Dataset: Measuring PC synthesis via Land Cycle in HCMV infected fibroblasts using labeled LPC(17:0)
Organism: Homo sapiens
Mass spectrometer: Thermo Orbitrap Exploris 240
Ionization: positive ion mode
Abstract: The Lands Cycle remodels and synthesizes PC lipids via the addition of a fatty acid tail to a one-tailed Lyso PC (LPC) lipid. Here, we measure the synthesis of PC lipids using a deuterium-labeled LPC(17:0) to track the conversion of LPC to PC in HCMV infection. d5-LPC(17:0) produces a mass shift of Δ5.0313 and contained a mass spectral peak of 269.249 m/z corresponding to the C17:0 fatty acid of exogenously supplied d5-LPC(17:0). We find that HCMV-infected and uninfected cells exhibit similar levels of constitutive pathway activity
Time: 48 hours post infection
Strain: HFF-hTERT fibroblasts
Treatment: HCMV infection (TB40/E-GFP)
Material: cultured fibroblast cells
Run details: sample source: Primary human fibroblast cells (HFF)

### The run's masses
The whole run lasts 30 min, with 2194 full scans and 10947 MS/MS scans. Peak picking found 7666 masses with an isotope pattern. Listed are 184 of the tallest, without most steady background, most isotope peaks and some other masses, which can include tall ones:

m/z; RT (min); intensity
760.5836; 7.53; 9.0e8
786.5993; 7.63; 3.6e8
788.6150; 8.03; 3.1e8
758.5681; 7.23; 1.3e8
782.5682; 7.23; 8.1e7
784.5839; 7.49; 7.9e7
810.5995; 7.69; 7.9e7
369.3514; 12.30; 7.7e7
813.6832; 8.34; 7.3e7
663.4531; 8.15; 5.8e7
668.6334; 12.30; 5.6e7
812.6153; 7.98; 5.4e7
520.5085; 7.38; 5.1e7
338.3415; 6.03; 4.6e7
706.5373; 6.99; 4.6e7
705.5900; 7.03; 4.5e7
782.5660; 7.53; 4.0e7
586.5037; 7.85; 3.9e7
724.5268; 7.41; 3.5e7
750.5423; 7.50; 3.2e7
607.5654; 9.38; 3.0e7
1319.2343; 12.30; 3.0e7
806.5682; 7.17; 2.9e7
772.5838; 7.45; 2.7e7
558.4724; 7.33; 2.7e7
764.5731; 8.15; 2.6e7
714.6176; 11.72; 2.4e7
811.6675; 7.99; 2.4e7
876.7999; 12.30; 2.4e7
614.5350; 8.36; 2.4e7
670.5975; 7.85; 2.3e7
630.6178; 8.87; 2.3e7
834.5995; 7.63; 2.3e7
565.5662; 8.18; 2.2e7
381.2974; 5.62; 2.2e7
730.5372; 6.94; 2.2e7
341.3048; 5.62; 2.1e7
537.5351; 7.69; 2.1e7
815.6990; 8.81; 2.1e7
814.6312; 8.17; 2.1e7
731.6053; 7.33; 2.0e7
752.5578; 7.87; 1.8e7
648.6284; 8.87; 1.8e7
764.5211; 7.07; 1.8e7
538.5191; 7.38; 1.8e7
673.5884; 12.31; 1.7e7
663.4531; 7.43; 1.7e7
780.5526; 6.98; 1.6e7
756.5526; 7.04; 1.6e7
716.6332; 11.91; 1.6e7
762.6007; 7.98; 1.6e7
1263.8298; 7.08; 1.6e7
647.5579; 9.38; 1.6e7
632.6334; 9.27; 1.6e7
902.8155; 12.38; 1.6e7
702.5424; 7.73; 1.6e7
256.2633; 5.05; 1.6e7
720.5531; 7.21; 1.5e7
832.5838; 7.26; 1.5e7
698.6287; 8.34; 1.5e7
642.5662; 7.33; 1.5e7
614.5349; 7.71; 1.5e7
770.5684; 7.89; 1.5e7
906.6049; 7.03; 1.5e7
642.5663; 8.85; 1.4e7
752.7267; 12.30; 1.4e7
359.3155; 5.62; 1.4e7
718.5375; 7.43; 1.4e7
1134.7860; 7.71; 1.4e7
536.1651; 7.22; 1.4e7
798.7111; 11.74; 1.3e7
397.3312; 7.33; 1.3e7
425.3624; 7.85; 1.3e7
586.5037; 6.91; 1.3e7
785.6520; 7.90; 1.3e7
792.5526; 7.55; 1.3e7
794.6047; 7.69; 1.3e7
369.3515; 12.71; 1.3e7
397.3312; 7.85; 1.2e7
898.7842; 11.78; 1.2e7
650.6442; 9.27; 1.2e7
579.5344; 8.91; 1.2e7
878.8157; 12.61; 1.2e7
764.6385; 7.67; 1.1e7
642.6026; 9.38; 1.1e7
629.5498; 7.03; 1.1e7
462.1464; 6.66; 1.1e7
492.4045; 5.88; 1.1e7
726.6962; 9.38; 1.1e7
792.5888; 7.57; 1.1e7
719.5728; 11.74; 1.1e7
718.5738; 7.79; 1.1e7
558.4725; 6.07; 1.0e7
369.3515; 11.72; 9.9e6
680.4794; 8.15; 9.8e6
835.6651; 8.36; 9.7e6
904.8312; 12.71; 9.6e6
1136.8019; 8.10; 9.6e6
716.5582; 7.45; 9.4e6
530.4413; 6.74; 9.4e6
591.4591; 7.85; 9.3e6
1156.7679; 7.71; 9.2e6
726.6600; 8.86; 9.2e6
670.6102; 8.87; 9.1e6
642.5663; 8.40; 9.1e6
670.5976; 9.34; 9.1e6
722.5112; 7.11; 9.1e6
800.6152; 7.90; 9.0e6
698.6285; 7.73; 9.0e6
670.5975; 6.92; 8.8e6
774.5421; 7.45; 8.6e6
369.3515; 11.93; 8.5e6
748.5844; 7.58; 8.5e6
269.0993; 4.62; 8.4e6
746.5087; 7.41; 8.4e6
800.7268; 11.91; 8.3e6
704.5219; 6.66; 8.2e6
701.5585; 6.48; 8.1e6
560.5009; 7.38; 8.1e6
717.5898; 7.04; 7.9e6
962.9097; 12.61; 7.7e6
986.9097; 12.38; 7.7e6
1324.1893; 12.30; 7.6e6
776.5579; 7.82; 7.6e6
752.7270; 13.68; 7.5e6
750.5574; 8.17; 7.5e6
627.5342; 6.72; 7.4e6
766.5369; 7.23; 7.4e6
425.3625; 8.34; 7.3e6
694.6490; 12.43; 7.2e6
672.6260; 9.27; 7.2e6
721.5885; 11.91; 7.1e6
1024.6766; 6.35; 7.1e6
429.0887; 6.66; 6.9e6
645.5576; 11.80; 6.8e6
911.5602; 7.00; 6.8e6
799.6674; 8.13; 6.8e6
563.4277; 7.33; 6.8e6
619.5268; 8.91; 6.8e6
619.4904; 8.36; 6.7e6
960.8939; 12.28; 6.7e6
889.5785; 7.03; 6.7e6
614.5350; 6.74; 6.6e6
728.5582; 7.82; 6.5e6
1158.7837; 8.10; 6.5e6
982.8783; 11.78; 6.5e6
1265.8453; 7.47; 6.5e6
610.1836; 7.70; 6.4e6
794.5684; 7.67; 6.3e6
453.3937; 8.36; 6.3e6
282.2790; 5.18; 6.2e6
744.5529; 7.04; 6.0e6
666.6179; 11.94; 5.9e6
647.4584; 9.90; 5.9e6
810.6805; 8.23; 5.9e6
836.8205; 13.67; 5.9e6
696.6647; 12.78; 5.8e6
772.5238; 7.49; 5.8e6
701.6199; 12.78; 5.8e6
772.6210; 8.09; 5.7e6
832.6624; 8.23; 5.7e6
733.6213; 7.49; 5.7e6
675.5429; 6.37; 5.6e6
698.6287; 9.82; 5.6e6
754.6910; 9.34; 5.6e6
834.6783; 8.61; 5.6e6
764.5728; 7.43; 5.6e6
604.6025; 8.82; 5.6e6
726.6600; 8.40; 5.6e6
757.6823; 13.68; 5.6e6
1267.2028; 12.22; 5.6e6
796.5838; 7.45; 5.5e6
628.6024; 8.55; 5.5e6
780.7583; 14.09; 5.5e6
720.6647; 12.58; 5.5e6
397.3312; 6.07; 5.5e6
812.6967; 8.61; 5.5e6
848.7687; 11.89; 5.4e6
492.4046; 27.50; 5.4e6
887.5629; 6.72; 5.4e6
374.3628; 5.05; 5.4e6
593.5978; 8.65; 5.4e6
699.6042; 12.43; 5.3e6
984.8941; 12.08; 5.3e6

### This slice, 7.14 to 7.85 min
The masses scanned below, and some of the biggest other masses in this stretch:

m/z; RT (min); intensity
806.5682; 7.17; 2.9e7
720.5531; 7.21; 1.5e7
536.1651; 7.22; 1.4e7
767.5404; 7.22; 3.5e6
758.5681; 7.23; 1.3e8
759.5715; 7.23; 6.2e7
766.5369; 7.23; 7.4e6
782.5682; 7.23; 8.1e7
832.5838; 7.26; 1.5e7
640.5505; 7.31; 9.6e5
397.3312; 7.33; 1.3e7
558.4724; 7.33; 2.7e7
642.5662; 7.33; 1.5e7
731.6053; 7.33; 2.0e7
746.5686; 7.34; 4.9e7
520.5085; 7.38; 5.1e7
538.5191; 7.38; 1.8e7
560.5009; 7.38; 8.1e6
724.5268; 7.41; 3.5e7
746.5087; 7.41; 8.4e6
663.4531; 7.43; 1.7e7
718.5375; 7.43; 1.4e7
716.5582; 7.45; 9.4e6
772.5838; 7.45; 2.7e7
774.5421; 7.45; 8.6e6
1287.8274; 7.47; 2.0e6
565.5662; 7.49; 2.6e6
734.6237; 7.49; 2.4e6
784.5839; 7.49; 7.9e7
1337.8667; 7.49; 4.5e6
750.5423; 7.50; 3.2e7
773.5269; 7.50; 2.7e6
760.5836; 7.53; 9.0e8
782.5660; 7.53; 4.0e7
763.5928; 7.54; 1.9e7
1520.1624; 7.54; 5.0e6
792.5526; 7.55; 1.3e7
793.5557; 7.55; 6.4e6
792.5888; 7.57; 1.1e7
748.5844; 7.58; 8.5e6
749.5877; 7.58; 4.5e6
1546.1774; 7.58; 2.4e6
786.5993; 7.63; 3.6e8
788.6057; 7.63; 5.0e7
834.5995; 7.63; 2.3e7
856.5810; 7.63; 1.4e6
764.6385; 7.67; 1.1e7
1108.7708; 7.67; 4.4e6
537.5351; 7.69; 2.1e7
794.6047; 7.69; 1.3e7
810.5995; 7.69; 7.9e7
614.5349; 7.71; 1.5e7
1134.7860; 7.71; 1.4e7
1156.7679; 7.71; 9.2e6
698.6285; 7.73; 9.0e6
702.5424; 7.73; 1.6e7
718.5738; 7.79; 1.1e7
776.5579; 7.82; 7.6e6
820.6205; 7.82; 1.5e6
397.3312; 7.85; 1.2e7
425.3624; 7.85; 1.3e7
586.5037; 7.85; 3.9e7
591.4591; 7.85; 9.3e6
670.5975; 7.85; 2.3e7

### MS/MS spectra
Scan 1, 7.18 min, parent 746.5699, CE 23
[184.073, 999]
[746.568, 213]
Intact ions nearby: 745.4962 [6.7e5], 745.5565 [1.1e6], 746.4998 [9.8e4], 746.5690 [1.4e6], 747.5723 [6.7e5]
C41H81NO8P+; most likely C41H80NO8P as [M+H]+. No structure assigned. Estimated probability 0.82. Class: Glycerophospholipids.
Peak assignments: 746.568 precursor; 184.073 C5H15NO4P+

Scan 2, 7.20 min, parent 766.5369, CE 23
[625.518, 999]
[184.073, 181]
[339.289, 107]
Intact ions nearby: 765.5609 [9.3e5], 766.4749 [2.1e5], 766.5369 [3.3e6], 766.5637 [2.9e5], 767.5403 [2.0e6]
Ion formula C43H77NO8P+; adduct and structure open.

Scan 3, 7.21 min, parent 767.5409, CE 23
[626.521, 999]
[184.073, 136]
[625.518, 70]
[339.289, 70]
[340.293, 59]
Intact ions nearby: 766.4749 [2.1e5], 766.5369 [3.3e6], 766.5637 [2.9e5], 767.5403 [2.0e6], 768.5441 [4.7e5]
Best ion formula, uncertain: C41H78NNaO8P+. The selected precursor is its M+1 isotope peak.

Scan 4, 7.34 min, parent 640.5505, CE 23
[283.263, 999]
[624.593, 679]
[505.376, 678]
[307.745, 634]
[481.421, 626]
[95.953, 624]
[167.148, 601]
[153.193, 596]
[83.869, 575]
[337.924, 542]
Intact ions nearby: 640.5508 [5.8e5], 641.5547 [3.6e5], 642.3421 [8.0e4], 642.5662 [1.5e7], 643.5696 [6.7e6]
Best ion formula, uncertain: C38H74NO6+. Much of the strong signal is not assigned to this ion.

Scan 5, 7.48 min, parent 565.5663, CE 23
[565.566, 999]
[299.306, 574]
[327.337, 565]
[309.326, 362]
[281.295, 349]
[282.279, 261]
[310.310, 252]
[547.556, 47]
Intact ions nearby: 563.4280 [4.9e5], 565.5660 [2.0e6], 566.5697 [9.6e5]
Likely N-[2-(hexadecanoylamino)ethyl]octadecanamide, CCCCCCCCCCCCCCCCCC(=O)NCCNC(=O)CCCCCCCCCCCCCCC or a close isomer (C36H72N2O2, [M+H]+). Estimated probability 0.71.
Peak assignments: 565.566 precursor; 547.556 C36H71N2O+ loss of H2O; 327.337 C20H43N2O+; 310.310 C20H40NO+; 309.326 C20H41N2+; 299.306 C18H39N2O+; 282.279 C18H36NO+; 281.295 C18H37N2+

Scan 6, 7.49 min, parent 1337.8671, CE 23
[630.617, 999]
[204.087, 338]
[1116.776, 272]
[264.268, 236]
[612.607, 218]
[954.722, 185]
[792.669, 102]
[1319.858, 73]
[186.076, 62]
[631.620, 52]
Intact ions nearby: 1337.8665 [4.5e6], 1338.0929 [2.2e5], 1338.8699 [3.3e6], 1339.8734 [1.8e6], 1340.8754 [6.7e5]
Ion formula C68H125N2O23+; adduct and structure open. Much of the strong signal is not assigned to this ion.

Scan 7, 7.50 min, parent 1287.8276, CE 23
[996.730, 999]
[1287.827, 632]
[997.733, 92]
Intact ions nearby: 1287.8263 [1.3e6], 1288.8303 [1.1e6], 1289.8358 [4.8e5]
C65H120N2NaO21+; most likely C65H120N2O21 as [M+Na]+. No structure assigned. Estimated probability 0.82. Class: Sphingolipids.
Peak assignments: 1287.827 precursor; 996.730 C54H103NNaO13+
Chance of each structure for C65H120N2O21 [M+Na]+: 0.14 GM3 d18:1/24:0, CCCCCCCCCCCCCC=CC(O)C(COC1OC(CO)C(OC2OC(CO)C(O)C(OC3(C(=O)O)CC(O)C(NC(C)=O)C(C(O)C(O)CO)O3)C2O)C(O)C1O)NC(=O)CCCCCCCCCCCCCCCCCCCCCCC; 0.05 CCCCCCCCCCCCCCCCCCCCCC=CC(O)C(COC1OC(CO)C(OC2OC(CO)C(O)C(OC3(C(=O)O)CC(O)C(NC(C)=O)C(C(O)C(O)CO)O3)C2O)C(O)C1O)NC(=O)CCCCCCCCCCCCCCC; 0.04 CCCCCCCCCCCCCCCCCCCC=CC(O)C(COC1OC(CO)C(OC2OC(CO)C(O)C(OC3(C(=O)O)CC(O)C(NC(C)=O)C(C(O)C(O)CO)O3)C2O)C(O)C1O)NC(=O)CCCCCCCCCCCCCCCCC; 0.03 GM3 d20:1/22:0, CCCCCCCCCCCCCCCC=CC(O)C(COC1OC(CO)C(OC2OC(CO)C(O)C(OC3(C(=O)O)CC(O)C(NC(C)=O)C(C(O)C(O)CO)O3)C2O)C(O)C1O)NC(=O)CCCCCCCCCCCCCCCCCCCCC; 0.74 other

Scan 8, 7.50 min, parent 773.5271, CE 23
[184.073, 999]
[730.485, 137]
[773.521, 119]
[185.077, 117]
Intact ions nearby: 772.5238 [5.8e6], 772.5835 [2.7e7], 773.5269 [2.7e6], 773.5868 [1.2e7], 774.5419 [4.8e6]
Best ion formula, uncertain: C43H76NNaO7P+. Estimated probability 0.77. Class: Glycerophospholipids. The selected precursor is its M+1 isotope peak. The spectrum may be mixed.

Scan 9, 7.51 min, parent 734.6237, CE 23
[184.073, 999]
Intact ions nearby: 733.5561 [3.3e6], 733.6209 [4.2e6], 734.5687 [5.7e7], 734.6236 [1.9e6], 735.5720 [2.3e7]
[M+H]+ of SM 36:0;O2, C41H85N2O6P. The selected precursor is its M+1 isotope peak. Estimated probability 0.93. The spectrum may be mixed.

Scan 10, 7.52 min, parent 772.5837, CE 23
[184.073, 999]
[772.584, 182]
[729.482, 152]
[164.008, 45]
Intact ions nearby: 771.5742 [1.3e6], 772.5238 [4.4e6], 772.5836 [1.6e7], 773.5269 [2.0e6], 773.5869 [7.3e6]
C43H83NO8P+; most likely C43H82NO8P as [M+H]+. No structure assigned. Estimated probability 0.87. Class: Glycerophospholipids.
Peak assignments: 772.584 precursor; 184.073 C5H15NO4P+

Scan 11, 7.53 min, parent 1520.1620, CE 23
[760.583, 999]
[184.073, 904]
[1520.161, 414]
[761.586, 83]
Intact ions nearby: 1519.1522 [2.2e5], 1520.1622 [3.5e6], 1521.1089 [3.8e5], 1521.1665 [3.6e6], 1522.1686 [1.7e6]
Ion formula C84H165N2O16P2+; adduct and structure open. This ion alone may not settle the call.

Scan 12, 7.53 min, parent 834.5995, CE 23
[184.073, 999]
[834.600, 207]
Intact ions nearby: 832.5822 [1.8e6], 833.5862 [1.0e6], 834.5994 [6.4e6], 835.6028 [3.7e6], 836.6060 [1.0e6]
C48H85NO8P+; most likely C48H84NO8P as [M+H]+. No structure assigned. Estimated probability 0.91. Class: Glycerophospholipids.
Peak assignments: 834.600 precursor; 184.073 C5H15NO4P+

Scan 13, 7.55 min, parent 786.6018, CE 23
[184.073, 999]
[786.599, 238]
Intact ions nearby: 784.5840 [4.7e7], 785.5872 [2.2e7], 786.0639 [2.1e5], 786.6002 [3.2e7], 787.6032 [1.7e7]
Best ion formula, uncertain: C44H85NO8P+. Estimated probability 0.87. Class: Glycerophospholipids.
Peak assignments: 786.599 precursor; 184.073 C5H15NO4P+

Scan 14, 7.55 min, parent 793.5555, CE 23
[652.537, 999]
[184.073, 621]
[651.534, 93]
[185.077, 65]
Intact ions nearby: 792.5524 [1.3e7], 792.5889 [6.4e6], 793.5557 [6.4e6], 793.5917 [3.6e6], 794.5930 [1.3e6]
Ion formula C45H79NO8P+; adduct and structure open. The selected precursor is its M+1 isotope peak.

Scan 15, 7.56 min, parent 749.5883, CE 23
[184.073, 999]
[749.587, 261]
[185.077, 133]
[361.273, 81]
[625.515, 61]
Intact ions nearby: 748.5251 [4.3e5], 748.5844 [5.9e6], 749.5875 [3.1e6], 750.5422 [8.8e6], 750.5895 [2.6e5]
Likely the lipid PC 33:0 (C41H82NO8P, [M+H]+). The selected precursor is its M+1 isotope peak. Estimated probability 0.79.

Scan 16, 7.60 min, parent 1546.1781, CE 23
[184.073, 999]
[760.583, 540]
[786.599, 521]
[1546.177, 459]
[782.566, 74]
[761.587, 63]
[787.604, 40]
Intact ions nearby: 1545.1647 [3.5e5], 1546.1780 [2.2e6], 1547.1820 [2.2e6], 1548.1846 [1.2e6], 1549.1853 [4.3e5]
Best ion formula, uncertain: C84H168N2NaO16P2+. This ion alone may not settle the call.

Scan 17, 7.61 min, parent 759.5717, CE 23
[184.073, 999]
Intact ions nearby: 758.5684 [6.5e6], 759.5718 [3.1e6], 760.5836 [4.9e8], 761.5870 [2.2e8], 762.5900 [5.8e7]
[M+H]+ of PC 34:2, C42H80NO8P. The selected precursor is its M+1 isotope peak. Estimated probability 0.90.

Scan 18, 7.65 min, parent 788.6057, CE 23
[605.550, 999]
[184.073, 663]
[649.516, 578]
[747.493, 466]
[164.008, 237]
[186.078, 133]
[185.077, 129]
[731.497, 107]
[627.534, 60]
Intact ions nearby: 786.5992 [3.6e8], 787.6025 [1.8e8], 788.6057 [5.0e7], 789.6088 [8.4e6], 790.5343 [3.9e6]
Best ion formula, uncertain: C44H85NO8P+. The selected precursor is its M+2 isotope peak. Estimated probability 0.67.

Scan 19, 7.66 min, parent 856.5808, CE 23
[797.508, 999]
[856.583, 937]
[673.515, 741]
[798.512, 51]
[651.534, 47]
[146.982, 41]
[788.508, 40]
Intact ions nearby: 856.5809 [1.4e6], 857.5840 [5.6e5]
Comes out with scan 12, and the two masses fit one molecule, C48H84NO8P, as [M+H]+ there and [M+Na]+ here. That would make the ion C48H84NNaO8P+.
Peak assignments: 856.583 precursor; 797.508 C45H75NaO8P+ loss of C3H9N; 651.534 C43H71O4+; 146.982 C2H5NaO4P+

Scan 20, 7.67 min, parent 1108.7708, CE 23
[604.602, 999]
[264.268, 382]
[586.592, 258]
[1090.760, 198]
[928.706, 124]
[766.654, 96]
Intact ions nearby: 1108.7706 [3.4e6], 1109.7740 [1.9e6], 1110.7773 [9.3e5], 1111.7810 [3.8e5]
Ion formula C58H110NO18+; adduct and structure open. Much of the strong signal is not assigned to this ion.

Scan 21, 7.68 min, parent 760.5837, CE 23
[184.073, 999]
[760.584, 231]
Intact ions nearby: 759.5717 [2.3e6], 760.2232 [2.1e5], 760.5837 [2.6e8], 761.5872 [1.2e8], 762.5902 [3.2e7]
C42H83NO8P+; most likely C42H82NO8P as [M+H]+. No structure assigned. Estimated probability 0.85. Class: Glycerophospholipids. This scan alone may not settle the call.
Peak assignments: 760.584 precursor; 184.073 C5H15NO4P+

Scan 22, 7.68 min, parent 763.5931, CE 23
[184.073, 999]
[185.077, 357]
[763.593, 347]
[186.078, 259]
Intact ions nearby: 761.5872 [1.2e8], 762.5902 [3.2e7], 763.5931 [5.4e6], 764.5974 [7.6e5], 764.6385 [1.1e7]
Best ion formula, uncertain: C41H84N2O8P+. Estimated probability 0.68.
Peak assignments: 763.593 precursor; 184.073 C5H15NO4P+

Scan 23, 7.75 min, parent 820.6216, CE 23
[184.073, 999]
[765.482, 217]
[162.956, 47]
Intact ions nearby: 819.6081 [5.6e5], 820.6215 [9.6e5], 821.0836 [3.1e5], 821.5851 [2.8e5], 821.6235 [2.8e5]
C48H87NO7P+; most likely C48H86NO7P as [M+H]+. No structure assigned. Estimated probability 0.82. Class: Glycerophospholipids.
Peak assignments: 184.073 C5H15NO4P+

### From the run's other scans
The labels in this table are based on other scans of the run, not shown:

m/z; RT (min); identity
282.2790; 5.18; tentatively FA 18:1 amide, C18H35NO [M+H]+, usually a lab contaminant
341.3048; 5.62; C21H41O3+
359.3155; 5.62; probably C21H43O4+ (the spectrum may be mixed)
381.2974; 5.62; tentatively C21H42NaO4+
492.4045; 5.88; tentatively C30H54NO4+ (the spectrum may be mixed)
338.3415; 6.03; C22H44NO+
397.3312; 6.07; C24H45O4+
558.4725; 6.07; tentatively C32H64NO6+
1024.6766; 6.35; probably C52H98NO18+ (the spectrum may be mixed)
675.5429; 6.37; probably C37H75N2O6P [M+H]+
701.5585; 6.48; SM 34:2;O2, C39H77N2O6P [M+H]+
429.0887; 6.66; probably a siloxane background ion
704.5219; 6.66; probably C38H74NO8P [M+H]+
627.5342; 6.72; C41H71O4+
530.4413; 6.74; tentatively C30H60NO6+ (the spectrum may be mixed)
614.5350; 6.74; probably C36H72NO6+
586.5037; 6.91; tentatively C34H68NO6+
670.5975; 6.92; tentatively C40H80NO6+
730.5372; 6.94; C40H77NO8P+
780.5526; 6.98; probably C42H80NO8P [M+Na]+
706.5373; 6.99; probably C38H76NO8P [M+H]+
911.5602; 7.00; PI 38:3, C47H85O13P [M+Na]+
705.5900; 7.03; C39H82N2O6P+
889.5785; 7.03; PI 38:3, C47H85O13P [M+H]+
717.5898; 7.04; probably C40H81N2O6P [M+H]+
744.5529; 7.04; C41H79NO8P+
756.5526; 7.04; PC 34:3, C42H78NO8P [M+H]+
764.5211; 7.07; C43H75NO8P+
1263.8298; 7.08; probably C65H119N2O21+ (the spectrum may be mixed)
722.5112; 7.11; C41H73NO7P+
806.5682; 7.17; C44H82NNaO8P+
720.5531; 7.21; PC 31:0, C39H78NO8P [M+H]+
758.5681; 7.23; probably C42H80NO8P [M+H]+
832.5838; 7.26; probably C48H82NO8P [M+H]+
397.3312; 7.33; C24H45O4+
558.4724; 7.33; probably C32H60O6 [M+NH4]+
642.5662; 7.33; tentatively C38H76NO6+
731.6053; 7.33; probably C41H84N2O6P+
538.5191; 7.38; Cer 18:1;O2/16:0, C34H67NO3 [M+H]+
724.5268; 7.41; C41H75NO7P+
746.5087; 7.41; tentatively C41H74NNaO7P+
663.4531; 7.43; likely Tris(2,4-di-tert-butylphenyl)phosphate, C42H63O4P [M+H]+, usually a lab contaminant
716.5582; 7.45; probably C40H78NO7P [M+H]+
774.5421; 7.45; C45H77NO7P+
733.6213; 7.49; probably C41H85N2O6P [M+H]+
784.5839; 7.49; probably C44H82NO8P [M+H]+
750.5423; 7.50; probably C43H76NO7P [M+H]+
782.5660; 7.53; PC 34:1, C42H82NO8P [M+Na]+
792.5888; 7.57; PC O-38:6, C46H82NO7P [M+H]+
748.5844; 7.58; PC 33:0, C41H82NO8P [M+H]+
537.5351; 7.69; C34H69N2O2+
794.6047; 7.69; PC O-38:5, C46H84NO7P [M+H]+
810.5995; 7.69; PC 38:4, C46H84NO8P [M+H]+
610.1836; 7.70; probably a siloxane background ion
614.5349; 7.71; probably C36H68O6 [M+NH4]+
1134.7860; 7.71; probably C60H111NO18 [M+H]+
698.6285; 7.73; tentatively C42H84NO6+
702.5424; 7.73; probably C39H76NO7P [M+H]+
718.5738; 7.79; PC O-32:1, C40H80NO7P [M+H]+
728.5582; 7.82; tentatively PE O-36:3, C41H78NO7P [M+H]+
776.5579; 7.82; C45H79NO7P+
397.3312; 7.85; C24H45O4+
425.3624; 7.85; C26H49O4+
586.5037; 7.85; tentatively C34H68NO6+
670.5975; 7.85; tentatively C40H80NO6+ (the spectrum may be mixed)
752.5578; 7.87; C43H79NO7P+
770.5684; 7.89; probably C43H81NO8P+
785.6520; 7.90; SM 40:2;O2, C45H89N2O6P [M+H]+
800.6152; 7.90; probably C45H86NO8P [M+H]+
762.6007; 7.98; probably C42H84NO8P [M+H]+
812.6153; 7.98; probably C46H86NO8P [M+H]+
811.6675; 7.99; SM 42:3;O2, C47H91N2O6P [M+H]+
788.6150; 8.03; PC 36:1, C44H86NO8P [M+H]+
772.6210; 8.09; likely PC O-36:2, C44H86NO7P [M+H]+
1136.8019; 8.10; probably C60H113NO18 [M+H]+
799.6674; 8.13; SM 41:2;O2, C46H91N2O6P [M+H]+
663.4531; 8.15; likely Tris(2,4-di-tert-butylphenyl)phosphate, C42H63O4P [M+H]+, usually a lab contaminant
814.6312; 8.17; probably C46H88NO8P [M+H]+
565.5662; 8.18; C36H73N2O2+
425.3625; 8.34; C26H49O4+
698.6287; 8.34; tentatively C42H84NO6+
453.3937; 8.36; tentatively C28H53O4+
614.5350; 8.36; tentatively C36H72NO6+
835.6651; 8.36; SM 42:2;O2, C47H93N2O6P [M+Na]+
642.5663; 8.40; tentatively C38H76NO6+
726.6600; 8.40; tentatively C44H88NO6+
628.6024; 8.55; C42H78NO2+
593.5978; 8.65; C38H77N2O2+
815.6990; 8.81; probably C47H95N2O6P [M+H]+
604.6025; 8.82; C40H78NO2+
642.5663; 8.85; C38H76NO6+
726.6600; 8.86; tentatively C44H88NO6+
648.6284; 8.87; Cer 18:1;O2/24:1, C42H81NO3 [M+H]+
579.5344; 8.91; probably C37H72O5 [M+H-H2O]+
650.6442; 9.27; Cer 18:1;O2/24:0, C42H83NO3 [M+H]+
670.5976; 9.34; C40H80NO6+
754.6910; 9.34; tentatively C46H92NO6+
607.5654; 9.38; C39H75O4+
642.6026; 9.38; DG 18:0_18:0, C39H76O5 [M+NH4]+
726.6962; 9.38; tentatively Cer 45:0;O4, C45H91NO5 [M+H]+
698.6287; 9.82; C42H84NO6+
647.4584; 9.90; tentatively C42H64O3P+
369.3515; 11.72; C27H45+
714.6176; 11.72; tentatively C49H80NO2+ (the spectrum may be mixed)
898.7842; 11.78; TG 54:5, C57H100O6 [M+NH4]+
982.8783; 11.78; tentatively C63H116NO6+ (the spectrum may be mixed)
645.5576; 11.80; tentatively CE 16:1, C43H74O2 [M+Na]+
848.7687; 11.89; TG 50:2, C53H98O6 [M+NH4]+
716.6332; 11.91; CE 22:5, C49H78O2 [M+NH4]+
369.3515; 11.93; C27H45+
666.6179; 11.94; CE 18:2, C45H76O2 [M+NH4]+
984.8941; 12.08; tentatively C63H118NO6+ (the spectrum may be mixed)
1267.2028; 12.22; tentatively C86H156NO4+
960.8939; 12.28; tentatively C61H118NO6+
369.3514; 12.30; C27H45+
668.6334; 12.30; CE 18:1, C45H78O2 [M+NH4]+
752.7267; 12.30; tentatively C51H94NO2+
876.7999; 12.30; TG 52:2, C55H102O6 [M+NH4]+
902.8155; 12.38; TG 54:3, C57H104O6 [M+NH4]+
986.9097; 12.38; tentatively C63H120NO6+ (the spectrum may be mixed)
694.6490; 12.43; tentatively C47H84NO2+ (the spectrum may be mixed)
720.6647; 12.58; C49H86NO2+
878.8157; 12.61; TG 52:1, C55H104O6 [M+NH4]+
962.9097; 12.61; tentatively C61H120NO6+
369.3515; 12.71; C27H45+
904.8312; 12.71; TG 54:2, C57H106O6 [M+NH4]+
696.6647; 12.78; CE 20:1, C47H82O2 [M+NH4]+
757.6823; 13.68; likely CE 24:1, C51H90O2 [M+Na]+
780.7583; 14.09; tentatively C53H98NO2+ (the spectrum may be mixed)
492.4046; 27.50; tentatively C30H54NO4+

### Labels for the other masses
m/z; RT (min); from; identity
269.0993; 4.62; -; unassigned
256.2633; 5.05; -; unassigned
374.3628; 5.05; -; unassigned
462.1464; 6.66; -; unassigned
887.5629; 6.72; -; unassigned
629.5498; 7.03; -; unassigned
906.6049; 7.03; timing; probably [M+NH4]+ of the molecule that gives 889.5785 (PI 38:3)
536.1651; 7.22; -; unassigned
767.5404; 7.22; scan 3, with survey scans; probably an isotope peak of 766.5369
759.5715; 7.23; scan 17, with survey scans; probably an isotope peak of 758.5681
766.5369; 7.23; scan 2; probably C43H77NO8P+
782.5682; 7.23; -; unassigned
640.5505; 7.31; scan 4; tentatively C38H74NO6+ (the spectrum may be mixed)
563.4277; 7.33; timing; probably [M+Na]+ of the molecule that gives 558.4724 (C32H60O6)
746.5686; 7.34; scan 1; probably C41H80NO8P [M+H]+
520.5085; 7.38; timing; probably [M+H-H2O]+ of the molecule that gives 538.5191 (Cer 18:1;O2/16:0)
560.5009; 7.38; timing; probably [M+Na]+ of the molecule that gives 538.5191 (Cer 18:1;O2/16:0)
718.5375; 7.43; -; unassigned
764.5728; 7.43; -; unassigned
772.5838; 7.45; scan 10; probably C43H82NO8P [M+H]+
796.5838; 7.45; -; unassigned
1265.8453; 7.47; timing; probably [M+H]+ of the molecule that gives 1287.8274 (C65H120N2O21)
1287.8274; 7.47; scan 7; probably C65H120N2O21 [M+Na]+
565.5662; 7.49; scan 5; likely N-[2-(hexadecanoylamino)ethyl]octadecanamide or an isomer, C36H72N2O2 [M+H]+, usually a lab contaminant
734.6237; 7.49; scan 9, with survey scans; probably an isotope peak of 733.6213
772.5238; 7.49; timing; probably [M+Na]+ of the molecule that gives 750.5423 (C43H76NO7P)
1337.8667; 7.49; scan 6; probably C68H125N2O23+ (the spectrum may be mixed)
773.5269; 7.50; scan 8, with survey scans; probably an isotope peak of 772.5238
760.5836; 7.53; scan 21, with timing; probably [M+H]+ of the molecule that gives 782.5660 (PC 34:1)
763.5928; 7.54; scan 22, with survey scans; probably an isotope peak of 760.5836, and not the ion that its scan alone suggests
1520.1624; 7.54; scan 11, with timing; probably [2M+H]+ of the molecule that gives 782.5660 (PC 34:1)
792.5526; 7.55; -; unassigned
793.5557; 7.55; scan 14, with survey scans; probably an isotope peak of 792.5526
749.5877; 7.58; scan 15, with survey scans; probably an isotope peak of 748.5844
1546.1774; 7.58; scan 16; tentatively C84H168N2NaO16P2+
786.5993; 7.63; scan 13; tentatively C44H85NO8P+
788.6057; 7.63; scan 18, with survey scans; probably an isotope peak of 786.5993
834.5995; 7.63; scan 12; probably C48H84NO8P [M+H]+
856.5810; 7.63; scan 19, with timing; probably [M+Na]+ of the molecule that gives 834.5995 (C48H84NO8P)
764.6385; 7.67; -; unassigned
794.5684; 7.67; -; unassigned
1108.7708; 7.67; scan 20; probably C58H110NO18+ (the spectrum may be mixed)
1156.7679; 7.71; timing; probably [M+Na]+ of the molecule that gives 1134.7860 (C60H111NO18)
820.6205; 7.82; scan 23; probably C48H86NO7P [M+H]+
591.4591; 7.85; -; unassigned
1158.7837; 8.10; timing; probably [M+Na]+ of the molecule that gives 1136.8019 (C60H113NO18)
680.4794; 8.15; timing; probably [M+NH4]+ of the molecule that gives 663.4531 (likely Tris(2,4-di-tert-butylphenyl)phosphate), usually a lab contaminant
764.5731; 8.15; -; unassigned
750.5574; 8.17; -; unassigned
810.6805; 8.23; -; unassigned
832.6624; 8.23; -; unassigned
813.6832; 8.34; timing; probably [M+H]+ of the molecule that gives 835.6651 (SM 42:2;O2)
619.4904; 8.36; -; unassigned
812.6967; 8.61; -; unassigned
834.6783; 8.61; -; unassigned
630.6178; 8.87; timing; probably [M+H-H2O]+ of the molecule that gives 648.6284 (Cer 18:1;O2/24:1)
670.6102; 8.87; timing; probably [M+Na]+ of the molecule that gives 648.6284 (Cer 18:1;O2/24:1)
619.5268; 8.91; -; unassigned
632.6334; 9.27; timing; probably [M+H-H2O]+ of the molecule that gives 650.6442 (Cer 18:1;O2/24:0)
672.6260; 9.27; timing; probably [M+Na]+ of the molecule that gives 650.6442 (Cer 18:1;O2/24:0)
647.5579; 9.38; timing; probably [M+Na]+ of the molecule that gives 642.6026 (DG 18:0_18:0)
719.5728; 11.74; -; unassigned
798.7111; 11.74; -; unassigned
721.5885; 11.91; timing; probably [M+Na]+ of the molecule that gives 716.6332 (CE 22:5)
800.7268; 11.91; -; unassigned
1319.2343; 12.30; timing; probably [2M+NH4]+ of the molecule that gives 668.6334 (CE 18:1)
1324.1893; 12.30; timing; probably [2M+Na]+ of the molecule that gives 668.6334 (CE 18:1)
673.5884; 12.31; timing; probably [M+Na]+ of the molecule that gives 668.6334 (CE 18:1)
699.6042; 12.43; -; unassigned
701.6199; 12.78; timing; probably [M+Na]+ of the molecule that gives 696.6647 (CE 20:1)
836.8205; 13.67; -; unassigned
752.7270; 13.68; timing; probably [M+NH4]+ of the molecule that gives 757.6823 (likely CE 24:1)

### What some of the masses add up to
- At 7.03 min, 2 masses probably come from one molecule, PI 38:3 (C47H85O13P): 889.5785 [M+H]+ and 906.6049 [M+NH4]+.
- At 7.33 min, 2 masses probably come from one molecule, C32H60O6: 558.4724 [M+NH4]+ and 563.4277 [M+Na]+.
- At 7.38 min, 3 masses probably come from one molecule, Cer 18:1;O2/16:0 (C34H67NO3): 538.5191 [M+H]+, 560.5009 [M+Na]+ and 520.5085 [M+H-H2O]+.
- At 7.47 min, 2 masses probably come from one molecule, C65H120N2O21: 1287.8274 [M+Na]+ and 1265.8453 [M+H]+.
- At 7.50 min, 2 masses probably come from one molecule, C43H76NO7P: 750.5423 [M+H]+ and 772.5238 [M+Na]+.
- At 7.53 min, 3 masses probably come from one molecule, PC 34:1 (C42H82NO8P): 782.5660 [M+Na]+, 760.5836 [M+H]+ and 1520.1624 [2M+H]+.
- At 7.63 min, 2 masses probably come from one molecule, C48H84NO8P: 834.5995 [M+H]+ and 856.5810 [M+Na]+.
- At 7.71 min, 2 masses probably come from one molecule, C60H111NO18: 1134.7860 [M+H]+ and 1156.7679 [M+Na]+.
- At 8.10 min, 2 masses probably come from one molecule, C60H113NO18: 1136.8019 [M+H]+ and 1158.7837 [M+Na]+.
- At 8.15 min, 2 masses probably come from one molecule, likely Tris(2,4-di-tert-butylphenyl)phosphate (C42H63O4P), usually a lab contaminant: 663.4531 [M+H]+ and 680.4794 [M+NH4]+.
- At 8.36 min, 2 masses probably come from one molecule, SM 42:2;O2 (C47H93N2O6P): 835.6651 [M+Na]+ and 813.6832 [M+H]+.
- At 8.87 min, 3 masses probably come from one molecule, Cer 18:1;O2/24:1 (C42H81NO3): 648.6284 [M+H]+, 670.6102 [M+Na]+ and 630.6178 [M+H-H2O]+.
- At 9.27 min, 3 masses probably come from one molecule, Cer 18:1;O2/24:0 (C42H83NO3): 650.6442 [M+H]+, 672.6260 [M+Na]+ and 632.6334 [M+H-H2O]+.
- At 9.38 min, 2 masses probably come from one molecule, DG 18:0_18:0 (C39H76O5): 642.6026 [M+NH4]+ and 647.5579 [M+Na]+.
- At 11.91 min, 2 masses probably come from one molecule, CE 22:5 (C49H78O2): 716.6332 [M+NH4]+ and 721.5885 [M+Na]+.
- At 12.30 min, 4 masses probably come from one molecule, CE 18:1 (C45H78O2): 668.6334 [M+NH4]+, 673.5884 [M+Na]+, 1324.1893 [2M+Na]+ and 1319.2343 [2M+NH4]+.
- At 12.78 min, 2 masses probably come from one molecule, CE 20:1 (C47H82O2): 696.6647 [M+NH4]+ and 701.6199 [M+Na]+.
- At 13.68 min, 2 masses probably come from one molecule, likely CE 24:1 (C51H90O2): 757.6823 [M+Na]+ and 752.7270 [M+NH4]+.